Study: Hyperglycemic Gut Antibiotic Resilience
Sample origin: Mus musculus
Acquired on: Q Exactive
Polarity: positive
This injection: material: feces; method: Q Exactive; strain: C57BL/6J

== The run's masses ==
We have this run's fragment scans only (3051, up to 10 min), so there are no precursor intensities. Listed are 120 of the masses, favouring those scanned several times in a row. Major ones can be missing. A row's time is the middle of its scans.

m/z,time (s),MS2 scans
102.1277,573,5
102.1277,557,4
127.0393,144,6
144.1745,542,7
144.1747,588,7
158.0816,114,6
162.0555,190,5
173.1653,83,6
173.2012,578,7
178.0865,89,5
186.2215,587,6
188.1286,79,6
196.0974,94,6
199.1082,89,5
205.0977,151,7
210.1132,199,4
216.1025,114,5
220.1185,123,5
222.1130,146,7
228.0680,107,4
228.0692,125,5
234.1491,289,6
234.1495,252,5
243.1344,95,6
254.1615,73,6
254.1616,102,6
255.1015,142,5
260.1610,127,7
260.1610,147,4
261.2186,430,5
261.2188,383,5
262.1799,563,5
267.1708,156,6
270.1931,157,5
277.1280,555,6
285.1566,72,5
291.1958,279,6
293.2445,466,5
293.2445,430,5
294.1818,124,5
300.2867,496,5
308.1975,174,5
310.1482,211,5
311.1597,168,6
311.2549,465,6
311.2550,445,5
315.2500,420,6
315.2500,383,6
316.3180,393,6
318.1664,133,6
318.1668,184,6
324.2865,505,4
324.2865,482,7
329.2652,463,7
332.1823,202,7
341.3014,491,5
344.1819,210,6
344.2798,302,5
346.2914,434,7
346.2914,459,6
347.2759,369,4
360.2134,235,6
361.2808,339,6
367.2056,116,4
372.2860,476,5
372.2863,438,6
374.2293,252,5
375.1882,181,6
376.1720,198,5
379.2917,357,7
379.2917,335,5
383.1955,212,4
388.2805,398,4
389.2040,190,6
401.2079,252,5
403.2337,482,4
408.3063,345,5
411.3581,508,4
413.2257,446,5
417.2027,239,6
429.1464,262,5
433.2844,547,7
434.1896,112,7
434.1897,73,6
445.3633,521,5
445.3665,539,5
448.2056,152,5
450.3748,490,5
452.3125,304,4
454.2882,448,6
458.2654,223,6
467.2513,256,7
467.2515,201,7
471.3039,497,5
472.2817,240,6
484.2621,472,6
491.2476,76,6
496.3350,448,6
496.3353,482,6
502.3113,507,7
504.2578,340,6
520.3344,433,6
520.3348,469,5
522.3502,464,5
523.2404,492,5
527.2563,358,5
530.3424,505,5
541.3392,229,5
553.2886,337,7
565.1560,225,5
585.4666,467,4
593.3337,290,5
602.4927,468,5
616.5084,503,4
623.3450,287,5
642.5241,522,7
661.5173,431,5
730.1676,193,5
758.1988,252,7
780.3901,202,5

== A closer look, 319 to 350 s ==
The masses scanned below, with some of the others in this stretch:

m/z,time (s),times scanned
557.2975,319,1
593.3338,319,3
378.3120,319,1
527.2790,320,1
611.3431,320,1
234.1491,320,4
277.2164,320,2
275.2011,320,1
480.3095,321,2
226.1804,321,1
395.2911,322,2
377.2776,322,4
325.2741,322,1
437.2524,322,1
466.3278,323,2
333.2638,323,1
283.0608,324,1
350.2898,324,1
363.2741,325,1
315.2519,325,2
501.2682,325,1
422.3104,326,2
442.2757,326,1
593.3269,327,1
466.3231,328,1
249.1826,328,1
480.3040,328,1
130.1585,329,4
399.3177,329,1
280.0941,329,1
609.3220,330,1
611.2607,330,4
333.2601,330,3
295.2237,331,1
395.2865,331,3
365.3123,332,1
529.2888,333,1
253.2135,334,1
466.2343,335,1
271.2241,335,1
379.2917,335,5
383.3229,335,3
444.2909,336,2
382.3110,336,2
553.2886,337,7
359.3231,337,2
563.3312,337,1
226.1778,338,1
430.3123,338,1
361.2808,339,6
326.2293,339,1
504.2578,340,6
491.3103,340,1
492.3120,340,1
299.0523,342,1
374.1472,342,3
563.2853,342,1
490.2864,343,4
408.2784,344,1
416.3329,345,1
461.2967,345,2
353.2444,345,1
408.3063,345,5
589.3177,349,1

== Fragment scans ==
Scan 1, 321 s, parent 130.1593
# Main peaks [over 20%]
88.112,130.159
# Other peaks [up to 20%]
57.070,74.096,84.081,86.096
Ion formula C8H20N+; adduct and structure open. (p = 1.00). Likely class: Organonitrogen compounds.
Fragment ions: 57.070 C4H9+ (C4H11N lost); 74.096 C4H12N+ (C4H8 lost); 86.096 C5H12N+ (C3H8 lost); 88.112 C5H14N+ (C3H6 lost); 130.159 C8H20N+ precursor

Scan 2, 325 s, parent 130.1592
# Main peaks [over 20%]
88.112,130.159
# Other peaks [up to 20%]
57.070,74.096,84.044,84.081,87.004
Ion formula C8H20N+; adduct and structure open. (p = 1.00). Likely class: Organonitrogen compounds.
Fragment ions: 57.070 C4H9+ (C4H11N lost); 74.096 C4H12N+ (C4H8 lost); 88.112 C5H14N+ (C3H6 lost); 130.159 C8H20N+ precursor

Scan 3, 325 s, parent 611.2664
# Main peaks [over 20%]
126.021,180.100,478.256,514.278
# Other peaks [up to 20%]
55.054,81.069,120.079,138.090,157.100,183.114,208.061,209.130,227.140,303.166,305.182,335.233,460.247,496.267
C26H47N2O10S2+; most likely C26H43NO10S2 as [M+NH4]+. No structure assigned. (p = 0.81).
Fragment ions: 55.054 C4H7+; 81.069 C6H9+; 120.079 C8H10N+; 126.021 C2H8NO3S+; 138.090 C8H12NO+; 157.100 C12H13+; 183.114 C9H15N2O2+
Possible structures for C26H43NO10S2 [M+NH4]+ (probability): CC(CCC(=O)NCCS(=O)(=O)O)C1CCC2C3C(=O)CC4CC(OS(=O)(=O)O)CCC4(C)C3CC(O)C12C (in silico), p=6%; CC(CCC(=O)NCCS(=O)(=O)O)C1CCC2C3C(OS(=O)(=O)O)CC4CC(=O)CCC4(C)C3CC(O)C12C (in silico), p=4%; none of these, p=90%

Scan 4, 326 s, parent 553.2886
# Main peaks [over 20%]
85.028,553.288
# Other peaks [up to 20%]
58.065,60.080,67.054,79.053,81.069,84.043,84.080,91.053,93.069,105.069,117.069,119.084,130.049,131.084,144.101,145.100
Tentative composition C26H46N2NaO7S+. Another ion of the same compound would help confirm this. (p = 0.82).
Fragment ions: 58.065 C3H8N+; 60.080 C3H10N+; 84.080 C5H10N+; 144.101 C7H14NO2+; 553.288 C26H46N2NaO7S+ precursor

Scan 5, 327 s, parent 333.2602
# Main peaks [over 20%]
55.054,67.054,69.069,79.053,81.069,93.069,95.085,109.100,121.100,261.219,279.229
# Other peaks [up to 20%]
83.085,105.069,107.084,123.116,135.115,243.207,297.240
C18H37O5+; most likely C18H36O5 as [M+H]+. No structure assigned. (p = 0.98). Likely class: Fatty Acyls.
Fragment ions: 55.054 C4H7+; 67.054 C5H7+; 69.069 C5H9+; 79.053 C6H7+; 81.069 C6H9+; 83.085 C6H11+; 93.069 C7H9+; 95.085 C7H11+; 105.069 C8H9+; 107.084 C8H11+; 109.100 C8H13+; 121.100 C9H13+; 123.116 C9H15+; 135.115 C10H15+; 261.219 C18H29O+; 279.229 C18H31O2+ (3 H2O lost); 297.240 C18H33O3+ (2 H2O lost)
Possible structures for C18H36O5 [M+H]+ (probability): CCCCCC(O)C(O)CC(O)CCCCCCCCC(=O)O (in silico), p=5%; 9,10,13-trihydroxystearic acid, CCCCCC(O)CCC(O)C(O)CCCCCCCC(=O)O, p=4%; 9,12,13-trihydroxyoctadecanoic acid, CCCCCC(O)C(O)CCC(O)CCCCCCCC(=O)O (in silico), p=3%; none of these, p=88%

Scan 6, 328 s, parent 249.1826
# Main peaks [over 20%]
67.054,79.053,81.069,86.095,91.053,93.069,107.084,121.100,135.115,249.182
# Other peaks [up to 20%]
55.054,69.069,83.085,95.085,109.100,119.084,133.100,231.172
Losses from the precursor: H2O to 231.172. Small ions: 86.095 C5H12N+, 83.085 C6H11+, 69.069 C5H9+, 55.054 C4H7+. Candidate ion formulas, none certain: C11H25N2O4+, score 0.11.

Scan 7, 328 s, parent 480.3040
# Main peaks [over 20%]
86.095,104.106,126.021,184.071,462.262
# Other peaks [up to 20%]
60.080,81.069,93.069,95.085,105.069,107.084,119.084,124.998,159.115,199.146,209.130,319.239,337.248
Likely the lipid LPC 15:1 (C23H46NO7P, [M+H]+). A better scan would help confirm this. (p = 0.82).
Fragment ions: 60.080 C3H10N+; 81.069 C6H9+; 86.095 C5H12N+; 93.069 C7H9+; 95.085 C7H11+; 104.106 C5H14NO+; 105.069 C8H9+; 107.084 C8H11+; 119.084 C9H11+; 124.998 C2H6O4P+; 159.115 C12H15+; 184.071 C5H15NO4P+; 199.146 C15H19+; 319.239 C17H36O3P+ (C6H11NO4 lost); 337.248 C17H38O4P+ (C6H9NO3 lost)

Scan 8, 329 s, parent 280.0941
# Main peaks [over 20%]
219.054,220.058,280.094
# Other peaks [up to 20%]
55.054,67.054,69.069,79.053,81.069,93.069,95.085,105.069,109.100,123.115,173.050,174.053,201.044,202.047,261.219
Losses from the precursor: C6H6 to 202.047. Small ions: 69.069 C5H9+, 55.054 C4H7+. Candidate ion formulas, none certain: C12H14N3O5+, score 0.18.

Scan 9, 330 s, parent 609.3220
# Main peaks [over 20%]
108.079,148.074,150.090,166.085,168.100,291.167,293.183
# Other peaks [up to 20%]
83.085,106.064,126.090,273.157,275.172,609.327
C33H45N4O7+; most likely C33H44N4O7 as [M+H]+. No structure assigned. A better scan would help confirm this. (p = 0.73).
Fragment ions: 83.085 C6H11+; 106.064 C7H8N+; 108.079 C7H10N+; 609.327 C33H45N4O7+ precursor

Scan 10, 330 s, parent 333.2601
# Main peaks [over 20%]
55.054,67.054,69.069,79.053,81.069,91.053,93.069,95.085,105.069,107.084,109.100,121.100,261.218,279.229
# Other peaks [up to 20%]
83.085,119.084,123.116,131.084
Tentative composition C18H37O5+. Another ion of the same compound would help confirm this. (p = 0.72).
Fragment ions: 55.054 C4H7+; 67.054 C5H7+; 69.069 C5H9+; 79.053 C6H7+; 81.069 C6H9+; 83.085 C6H11+; 91.053 C7H7+; 93.069 C7H9+; 95.085 C7H11+; 105.069 C8H9+; 107.084 C8H11+; 109.100 C8H13+; 119.084 C9H11+; 121.100 C9H13+; 123.116 C9H15+; 131.084 C10H11+; 279.229 C18H31O2+ (3 H2O lost)

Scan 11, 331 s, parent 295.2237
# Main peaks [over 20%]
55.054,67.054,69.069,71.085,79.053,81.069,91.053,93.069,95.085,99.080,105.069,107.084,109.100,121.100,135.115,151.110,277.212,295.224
Ion formula C18H31O3+; adduct and structure open. (p = 1.00).
Fragment ions: 55.054 C4H7+; 67.054 C5H7+; 69.069 C5H9+; 71.085 C5H11+; 79.053 C6H7+; 81.069 C6H9+; 91.053 C7H7+; 93.069 C7H9+; 95.085 C7H11+; 99.080 C6H11O+ (C12H20O2 lost); 105.069 C8H9+ (C10H22O3 lost); 107.084 C8H11+ (C10H20O3 lost); 109.100 C8H13+ (C10H18O3 lost); 121.100 C9H13+ (C9H18O3 lost); 135.115 C10H15+ (C8H16O3 lost); 151.110 C10H15O+ (C8H16O2 lost); 295.224 C18H31O3+ precursor

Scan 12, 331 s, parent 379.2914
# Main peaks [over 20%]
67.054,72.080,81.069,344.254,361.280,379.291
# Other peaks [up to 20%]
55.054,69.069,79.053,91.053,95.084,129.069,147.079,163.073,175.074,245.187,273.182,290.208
C22H39N2O3+; most likely C22H38N2O3 as [M+H]+. No structure assigned. (p = 0.74).
Fragment ions: 55.054 C4H7+; 67.054 C5H7+; 69.069 C5H9+; 72.080 C4H10N+; 79.053 C6H7+; 81.069 C6H9+; 91.053 C7H7+; 95.084 C7H11+; 129.069 C10H9+; 147.079 C10H11O+; 163.073 C10H11O2+; 175.074 C11H11O2+; 290.208 C18H28NO2+ (C4H11NO lost)

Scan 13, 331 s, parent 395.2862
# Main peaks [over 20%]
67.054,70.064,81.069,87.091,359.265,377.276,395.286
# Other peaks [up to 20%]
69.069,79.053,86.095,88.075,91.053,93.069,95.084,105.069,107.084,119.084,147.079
C22H39N2O4+; most likely C22H38N2O4 as [M+H]+. No structure assigned. A better scan would help confirm this. (p = 0.73).
Fragment ions: 67.054 C5H7+; 69.069 C5H9+; 70.064 C4H8N+; 79.053 C6H7+; 81.069 C6H9+; 86.095 C5H12N+; 87.091 C4H11N2+; 88.075 C4H10NO+; 91.053 C7H7+; 93.069 C7H9+; 95.084 C7H11+; 105.069 C8H9+; 107.084 C8H11+; 119.084 C9H11+; 147.079 C10H11O+; 359.265 C22H35N2O2+ (2 H2O lost); 377.276 C22H37N2O3+ (H2O lost); 395.286 C22H39N2O4+ precursor

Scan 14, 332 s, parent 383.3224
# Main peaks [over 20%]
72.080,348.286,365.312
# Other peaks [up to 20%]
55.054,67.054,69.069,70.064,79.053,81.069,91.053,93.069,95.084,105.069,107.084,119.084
C22H43N2O3+; most likely C22H42N2O3 as [M+H]+. No structure assigned. A better scan would help confirm this. (p = 0.83).
Fragment ions: 55.054 C4H7+; 67.054 C5H7+; 69.069 C5H9+; 70.064 C4H8N+; 72.080 C4H10N+; 79.053 C6H7+; 81.069 C6H9+; 91.053 C7H7+; 93.069 C7H9+; 95.084 C7H11+; 105.069 C8H9+; 107.084 C8H11+; 119.084 C9H11+; 348.286 C22H38NO2+ (H2O + NH3 lost); 365.312 C22H41N2O2+ (H2O lost)

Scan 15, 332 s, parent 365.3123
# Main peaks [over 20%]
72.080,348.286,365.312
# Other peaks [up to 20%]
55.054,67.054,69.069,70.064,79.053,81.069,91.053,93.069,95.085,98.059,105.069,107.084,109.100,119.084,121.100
Elutes with scan 14, and the two masses fit one molecule, C22H42N2O3, as [M+H]+ there and [M+H-H2O]+ here. That would make the ion C22H41N2O2+.
Fragment ions: 55.054 C4H7+; 67.054 C5H7+; 69.069 C5H9+; 70.064 C4H8N+; 72.080 C4H10N+; 79.053 C6H7+; 81.069 C6H9+; 91.053 C7H7+; 93.069 C7H9+; 95.085 C7H11+; 98.059 C5H8NO+; 105.069 C8H9+; 107.084 C8H11+; 109.100 C8H13+; 119.084 C9H11+; 121.100 C9H13+; 348.286 C22H38NO2+ (NH3 lost); 365.312 C22H41N2O2+ precursor

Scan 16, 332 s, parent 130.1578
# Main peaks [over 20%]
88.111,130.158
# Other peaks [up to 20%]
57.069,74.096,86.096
Ion formula C8H20N+; adduct and structure open. (p = 1.00). Likely class: Organonitrogen compounds.
Fragment ions: 57.069 C4H9+ (C4H11N lost); 74.096 C4H12N+ (C4H8 lost); 86.096 C5H12N+ (C3H8 lost); 88.111 C5H14N+ (C3H6 lost); 130.158 C8H20N+ precursor

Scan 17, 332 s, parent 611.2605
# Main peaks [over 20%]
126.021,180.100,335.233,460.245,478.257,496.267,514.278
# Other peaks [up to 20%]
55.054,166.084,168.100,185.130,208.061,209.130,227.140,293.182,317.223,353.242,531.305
Tentative composition C26H47N2O10S2+. A better scan would help confirm this. (p = 0.65).
Fragment ions: 55.054 C4H7+; 126.021 C2H8NO3S+; 168.100 C9H14NO2+; 180.100 C10H14NO2+; 227.140 C11H19N2O3+; 353.242 C19H33N2O4+

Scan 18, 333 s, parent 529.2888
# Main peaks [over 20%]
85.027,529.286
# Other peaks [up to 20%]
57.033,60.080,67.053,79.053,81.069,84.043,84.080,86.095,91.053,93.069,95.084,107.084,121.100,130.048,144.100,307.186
Small ions: 86.095 C5H12N+, 84.080 C5H10N+, 60.080 C3H10N+, 57.033 C3H5O+.

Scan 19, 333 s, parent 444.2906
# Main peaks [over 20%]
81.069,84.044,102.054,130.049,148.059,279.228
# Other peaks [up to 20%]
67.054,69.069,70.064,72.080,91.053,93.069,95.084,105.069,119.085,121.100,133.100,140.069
Tentative composition C23H42NO7+. A better scan would help confirm this. (p = 0.78).
Fragment ions: 67.054 C5H7+; 69.069 C5H9+; 70.064 C4H8N+; 72.080 C4H10N+; 81.069 C6H9+; 84.044 C4H6NO+; 91.053 C7H7+; 93.069 C7H9+; 95.084 C7H11+; 102.054 C4H8NO2+; 105.069 C8H9+; 119.085 C9H11+; 121.100 C9H13+; 130.049 C5H8NO3+; 133.100 C10H13+; 140.069 C7H10NO2+; 148.059 C5H10NO4+
Possible structures for C23H41NO7 [M+H]+ (probability): 2-(17-carboxyheptadecanoylamino)pentanedioic acid, O=C(O)CCCCCCCCCCCCCCCCC(=O)NC(CCC(=O)O)C(=O)O, p=13%; O=C(O)CCC(NC(=O)CCCCCCCC1OC1CCCCCCCCO)C(=O)O (in silico), p=4%; CCCCCCC(O)CC1OC1CCCCCCCC(=O)NC(CCC(=O)O)C(=O)O (in silico), p=3%; none of these, p=80%

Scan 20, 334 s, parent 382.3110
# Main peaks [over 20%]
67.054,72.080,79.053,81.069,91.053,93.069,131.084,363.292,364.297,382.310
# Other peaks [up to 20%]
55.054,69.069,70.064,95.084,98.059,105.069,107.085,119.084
Formula only (level 4): ion C26H40NO+; adduct uncertain.
Fragment ions: 55.054 C4H7+; 67.054 C5H7+; 69.069 C5H9+; 70.064 C4H8N+; 72.080 C4H10N+; 79.053 C6H7+; 81.069 C6H9+; 91.053 C7H7+; 93.069 C7H9+; 95.084 C7H11+; 98.059 C5H8NO+; 105.069 C8H9+; 107.085 C8H11+; 119.084 C9H11+; 131.084 C10H11+; 364.297 C26H38N+ (H2O lost); 382.310 C26H40NO+ precursor

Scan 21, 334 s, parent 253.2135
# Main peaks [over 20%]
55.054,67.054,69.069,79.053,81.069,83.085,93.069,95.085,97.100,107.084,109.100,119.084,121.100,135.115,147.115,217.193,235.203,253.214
Ion formula C16H29O2+; adduct and structure open. (p = 1.00). Likely class: Fatty Acyls.
Fragment ions: 55.054 C4H7+ (C12H22O2 lost); 67.054 C5H7+ (C11H22O2 lost); 69.069 C5H9+ (C11H20O2 lost); 79.053 C6H7+ (C10H22O2 lost); 81.069 C6H9+ (C10H20O2 lost); 83.085 C6H11+ (C10H18O2 lost); 93.069 C7H9+ (C9H20O2 lost); 95.085 C7H11+ (C9H18O2 lost); 97.100 C7H13+ (C9H16O2 lost); 107.084 C8H11+ (C8H18O2 lost); 109.100 C8H13+ (C8H16O2 lost); 119.084 C9H11+; 121.100 C9H13+ (C7H16O2 lost); 135.115 C10H15+ (C6H14O2 lost); 217.193 C16H25+ (2 H2O lost); 235.203 C16H27O+ (H2O lost); 253.214 C16H29O2+ precursor

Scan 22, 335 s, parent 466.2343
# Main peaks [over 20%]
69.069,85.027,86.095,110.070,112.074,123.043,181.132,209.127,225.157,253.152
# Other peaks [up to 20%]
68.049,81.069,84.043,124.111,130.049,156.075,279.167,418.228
Losses from the precursor: CH4S to 418.228. Small ions: 86.095 C5H12N+, 69.069 C5H9+.

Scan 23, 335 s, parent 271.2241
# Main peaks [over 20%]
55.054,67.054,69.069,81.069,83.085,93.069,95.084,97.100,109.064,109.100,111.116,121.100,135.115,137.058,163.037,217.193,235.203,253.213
Ion formula C16H31O3+; adduct and structure open. (p = 0.99).
Fragment ions: 55.054 C4H7+; 67.054 C5H7+; 69.069 C5H9+; 81.069 C6H9+ (C10H22O3 lost); 83.085 C6H11+ (C10H20O3 lost); 93.069 C7H9+; 95.084 C7H11+ (C9H20O3 lost); 97.100 C7H13+ (C9H18O3 lost); 109.064 C7H9O+; 109.100 C8H13+ (C8H18O3 lost); 111.116 C8H15+ (C8H16O3 lost); 121.100 C9H13+; 135.115 C10H15+; 217.193 C16H25+ (3 H2O lost); 253.213 C16H29O2+ (H2O lost)

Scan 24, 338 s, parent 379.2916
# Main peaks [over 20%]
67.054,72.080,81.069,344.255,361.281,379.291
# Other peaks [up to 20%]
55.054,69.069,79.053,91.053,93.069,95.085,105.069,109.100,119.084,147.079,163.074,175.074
Tentative composition C22H39N2O3+. A better scan would help confirm this. (p = 0.75).
Fragment ions: 55.054 C4H7+; 67.054 C5H7+; 69.069 C5H9+; 72.080 C4H10N+; 79.053 C6H7+; 81.069 C6H9+; 91.053 C7H7+; 93.069 C7H9+; 95.085 C7H11+; 105.069 C8H9+; 109.100 C8H13+; 119.084 C9H11+; 147.079 C10H11O+; 163.074 C10H11O2+; 175.074 C11H11O2+; 344.255 C22H34NO2+ (H2O + NH3 lost); 361.281 C22H37N2O2+ (H2O lost)

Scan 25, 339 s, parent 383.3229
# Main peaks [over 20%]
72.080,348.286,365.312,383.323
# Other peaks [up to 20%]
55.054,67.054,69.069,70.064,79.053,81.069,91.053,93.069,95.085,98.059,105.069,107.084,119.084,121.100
C22H43N2O3+; most likely C22H42N2O3 as [M+H]+. No structure assigned. A better scan would help confirm this. (p = 0.87).
Fragment ions: 55.054 C4H7+; 67.054 C5H7+; 69.069 C5H9+; 70.064 C4H8N+; 72.080 C4H10N+; 79.053 C6H7+; 81.069 C6H9+; 91.053 C7H7+; 93.069 C7H9+; 95.085 C7H11+; 98.059 C5H8NO+; 105.069 C8H9+; 107.084 C8H11+; 119.084 C9H11+; 121.100 C9H13+; 348.286 C22H38NO2+ (H2O + NH3 lost); 365.312 C22H41N2O2+ (H2O lost); 383.323 C22H43N2O3+ precursor

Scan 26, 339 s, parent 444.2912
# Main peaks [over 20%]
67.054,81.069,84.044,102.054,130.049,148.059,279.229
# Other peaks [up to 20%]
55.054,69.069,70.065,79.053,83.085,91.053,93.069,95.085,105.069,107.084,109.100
Tentative composition C23H42NO7+. A better scan would help confirm this. (p = 0.76).
Fragment ions: 55.054 C4H7+; 67.054 C5H7+; 69.069 C5H9+; 70.065 C4H8N+; 79.053 C6H7+; 81.069 C6H9+; 83.085 C6H11+; 84.044 C4H6NO+; 91.053 C7H7+; 93.069 C7H9+; 95.085 C7H11+; 102.054 C4H8NO2+; 105.069 C8H9+; 107.084 C8H11+; 109.100 C8H13+; 130.049 C5H8NO3+; 148.059 C5H10NO4+; 279.229 C18H31O2+ (C5H11NO5 lost)
Possible structures for C23H41NO7 [M+H]+ (probability): 2-(17-carboxyheptadecanoylamino)pentanedioic acid, O=C(O)CCCCCCCCCCCCCCCCC(=O)NC(CCC(=O)O)C(=O)O, p=13%; O=C(O)CCC(NC(=O)CCCCCCCC1OC1CCCCCCCCO)C(=O)O (in silico), p=4%; CCCCCCC(O)CC1OC1CCCCCCCC(=O)NC(CCC(=O)O)C(=O)O (in silico), p=3%; none of these, p=80%

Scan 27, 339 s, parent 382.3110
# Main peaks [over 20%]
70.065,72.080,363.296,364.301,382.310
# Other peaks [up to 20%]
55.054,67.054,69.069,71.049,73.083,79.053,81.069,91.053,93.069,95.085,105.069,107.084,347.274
Formula only (level 4): ion C26H40NO+; adduct uncertain.
Fragment ions: 55.054 C4H7+; 67.054 C5H7+; 69.069 C5H9+; 70.065 C4H8N+; 71.049 C4H7O+; 72.080 C4H10N+; 79.053 C6H7+; 81.069 C6H9+; 91.053 C7H7+; 93.069 C7H9+; 95.085 C7H11+; 105.069 C8H9+; 107.084 C8H11+; 347.274 C26H35+ (H2O + NH3 lost); 364.301 C26H38N+ (H2O lost); 382.310 C26H40NO+ precursor

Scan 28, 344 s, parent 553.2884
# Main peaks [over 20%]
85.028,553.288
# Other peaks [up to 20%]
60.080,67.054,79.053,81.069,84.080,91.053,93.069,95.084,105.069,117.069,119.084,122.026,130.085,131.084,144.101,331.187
Tentative composition C26H46N2NaO7S+. Another ion of the same compound would help confirm this. (p = 0.60).
Fragment ions: 60.080 C3H10N+; 84.080 C5H10N+; 122.026 C3H8NO2S+; 130.085 C6H12NO2+; 144.101 C7H14NO2+; 553.288 C26H46N2NaO7S+ precursor

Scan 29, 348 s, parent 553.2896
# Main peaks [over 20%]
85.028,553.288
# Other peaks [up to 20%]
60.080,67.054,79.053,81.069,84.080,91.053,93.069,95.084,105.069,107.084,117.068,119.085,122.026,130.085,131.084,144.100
Small ions: 84.080 C5H10N+, 60.080 C3H10N+.

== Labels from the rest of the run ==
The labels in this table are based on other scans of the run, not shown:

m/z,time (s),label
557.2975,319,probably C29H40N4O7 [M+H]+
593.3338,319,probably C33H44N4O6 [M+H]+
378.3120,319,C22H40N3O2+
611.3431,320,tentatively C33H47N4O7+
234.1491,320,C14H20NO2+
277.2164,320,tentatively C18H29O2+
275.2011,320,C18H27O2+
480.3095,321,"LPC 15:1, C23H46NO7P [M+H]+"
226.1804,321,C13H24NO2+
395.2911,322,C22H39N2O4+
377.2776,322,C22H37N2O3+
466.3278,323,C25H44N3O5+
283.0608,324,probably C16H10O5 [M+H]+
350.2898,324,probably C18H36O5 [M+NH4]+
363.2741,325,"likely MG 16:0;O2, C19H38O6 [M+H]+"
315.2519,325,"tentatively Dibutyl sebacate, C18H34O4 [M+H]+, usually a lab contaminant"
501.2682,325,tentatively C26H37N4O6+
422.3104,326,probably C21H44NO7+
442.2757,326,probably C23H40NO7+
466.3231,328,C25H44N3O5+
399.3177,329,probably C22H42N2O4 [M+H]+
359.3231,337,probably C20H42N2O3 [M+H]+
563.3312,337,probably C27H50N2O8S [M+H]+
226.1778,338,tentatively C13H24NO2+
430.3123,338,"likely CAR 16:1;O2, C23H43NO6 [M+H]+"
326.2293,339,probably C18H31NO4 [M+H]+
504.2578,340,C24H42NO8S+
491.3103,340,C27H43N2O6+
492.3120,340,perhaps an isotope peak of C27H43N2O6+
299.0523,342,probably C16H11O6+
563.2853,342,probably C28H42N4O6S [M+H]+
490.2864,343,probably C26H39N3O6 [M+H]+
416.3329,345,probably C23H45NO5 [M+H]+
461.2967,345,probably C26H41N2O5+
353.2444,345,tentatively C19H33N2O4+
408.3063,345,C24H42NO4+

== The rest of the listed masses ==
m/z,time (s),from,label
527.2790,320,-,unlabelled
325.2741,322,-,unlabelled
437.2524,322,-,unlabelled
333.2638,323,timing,probably [M+H]+ of the molecule that gives 350.2898 (C18H36O5)
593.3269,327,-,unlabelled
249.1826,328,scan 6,unlabelled
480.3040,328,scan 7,"likely LPC 15:1, C23H46NO7P [M+H]+"
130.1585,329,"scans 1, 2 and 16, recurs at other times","C8H20N+ (perhaps background, or a peak's tail)"
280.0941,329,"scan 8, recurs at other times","unlabelled (perhaps background, or a peak's tail)"
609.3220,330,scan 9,probably C33H44N4O7 [M+H]+
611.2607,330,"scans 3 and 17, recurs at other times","probably C26H43NO10S2 [M+NH4]+ (perhaps background, or a peak's tail)"
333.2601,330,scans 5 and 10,probably C18H36O5 [M+H]+
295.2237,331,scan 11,C18H31O3+
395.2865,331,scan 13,probably C22H38N2O4 [M+H]+
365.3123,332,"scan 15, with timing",probably [M+H-H2O]+ of the molecule that gives 383.3229 (C22H42N2O3)
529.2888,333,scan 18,unlabelled
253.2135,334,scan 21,C16H29O2+
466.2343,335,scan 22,unlabelled
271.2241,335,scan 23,C16H31O3+
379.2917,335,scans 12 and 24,probably C22H38N2O3 [M+H]+
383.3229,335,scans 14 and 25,probably C22H42N2O3 [M+H]+
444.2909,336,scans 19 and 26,tentatively C23H42NO7+
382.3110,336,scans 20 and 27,C26H40NO+
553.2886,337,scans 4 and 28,tentatively C26H46N2NaO7S+
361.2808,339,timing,probably [M+H-H2O]+ of the molecule that gives 379.2917 (C22H38N2O3)
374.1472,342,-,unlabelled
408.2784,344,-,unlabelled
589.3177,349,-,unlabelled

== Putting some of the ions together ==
- At 324 s, 2 masses probably come from one molecule, C18H36O5: 350.2898 [M+NH4]+ and 333.2638 [M+H]+.
- At 335 s, 2 masses probably come from one molecule, C22H38N2O3: 379.2917 [M+H]+ and 361.2808 [M+H-H2O]+.
- At 335 s, 2 masses probably come from one molecule, C22H42N2O3: 383.3229 [M+H]+ and 365.3123 [M+H-H2O]+.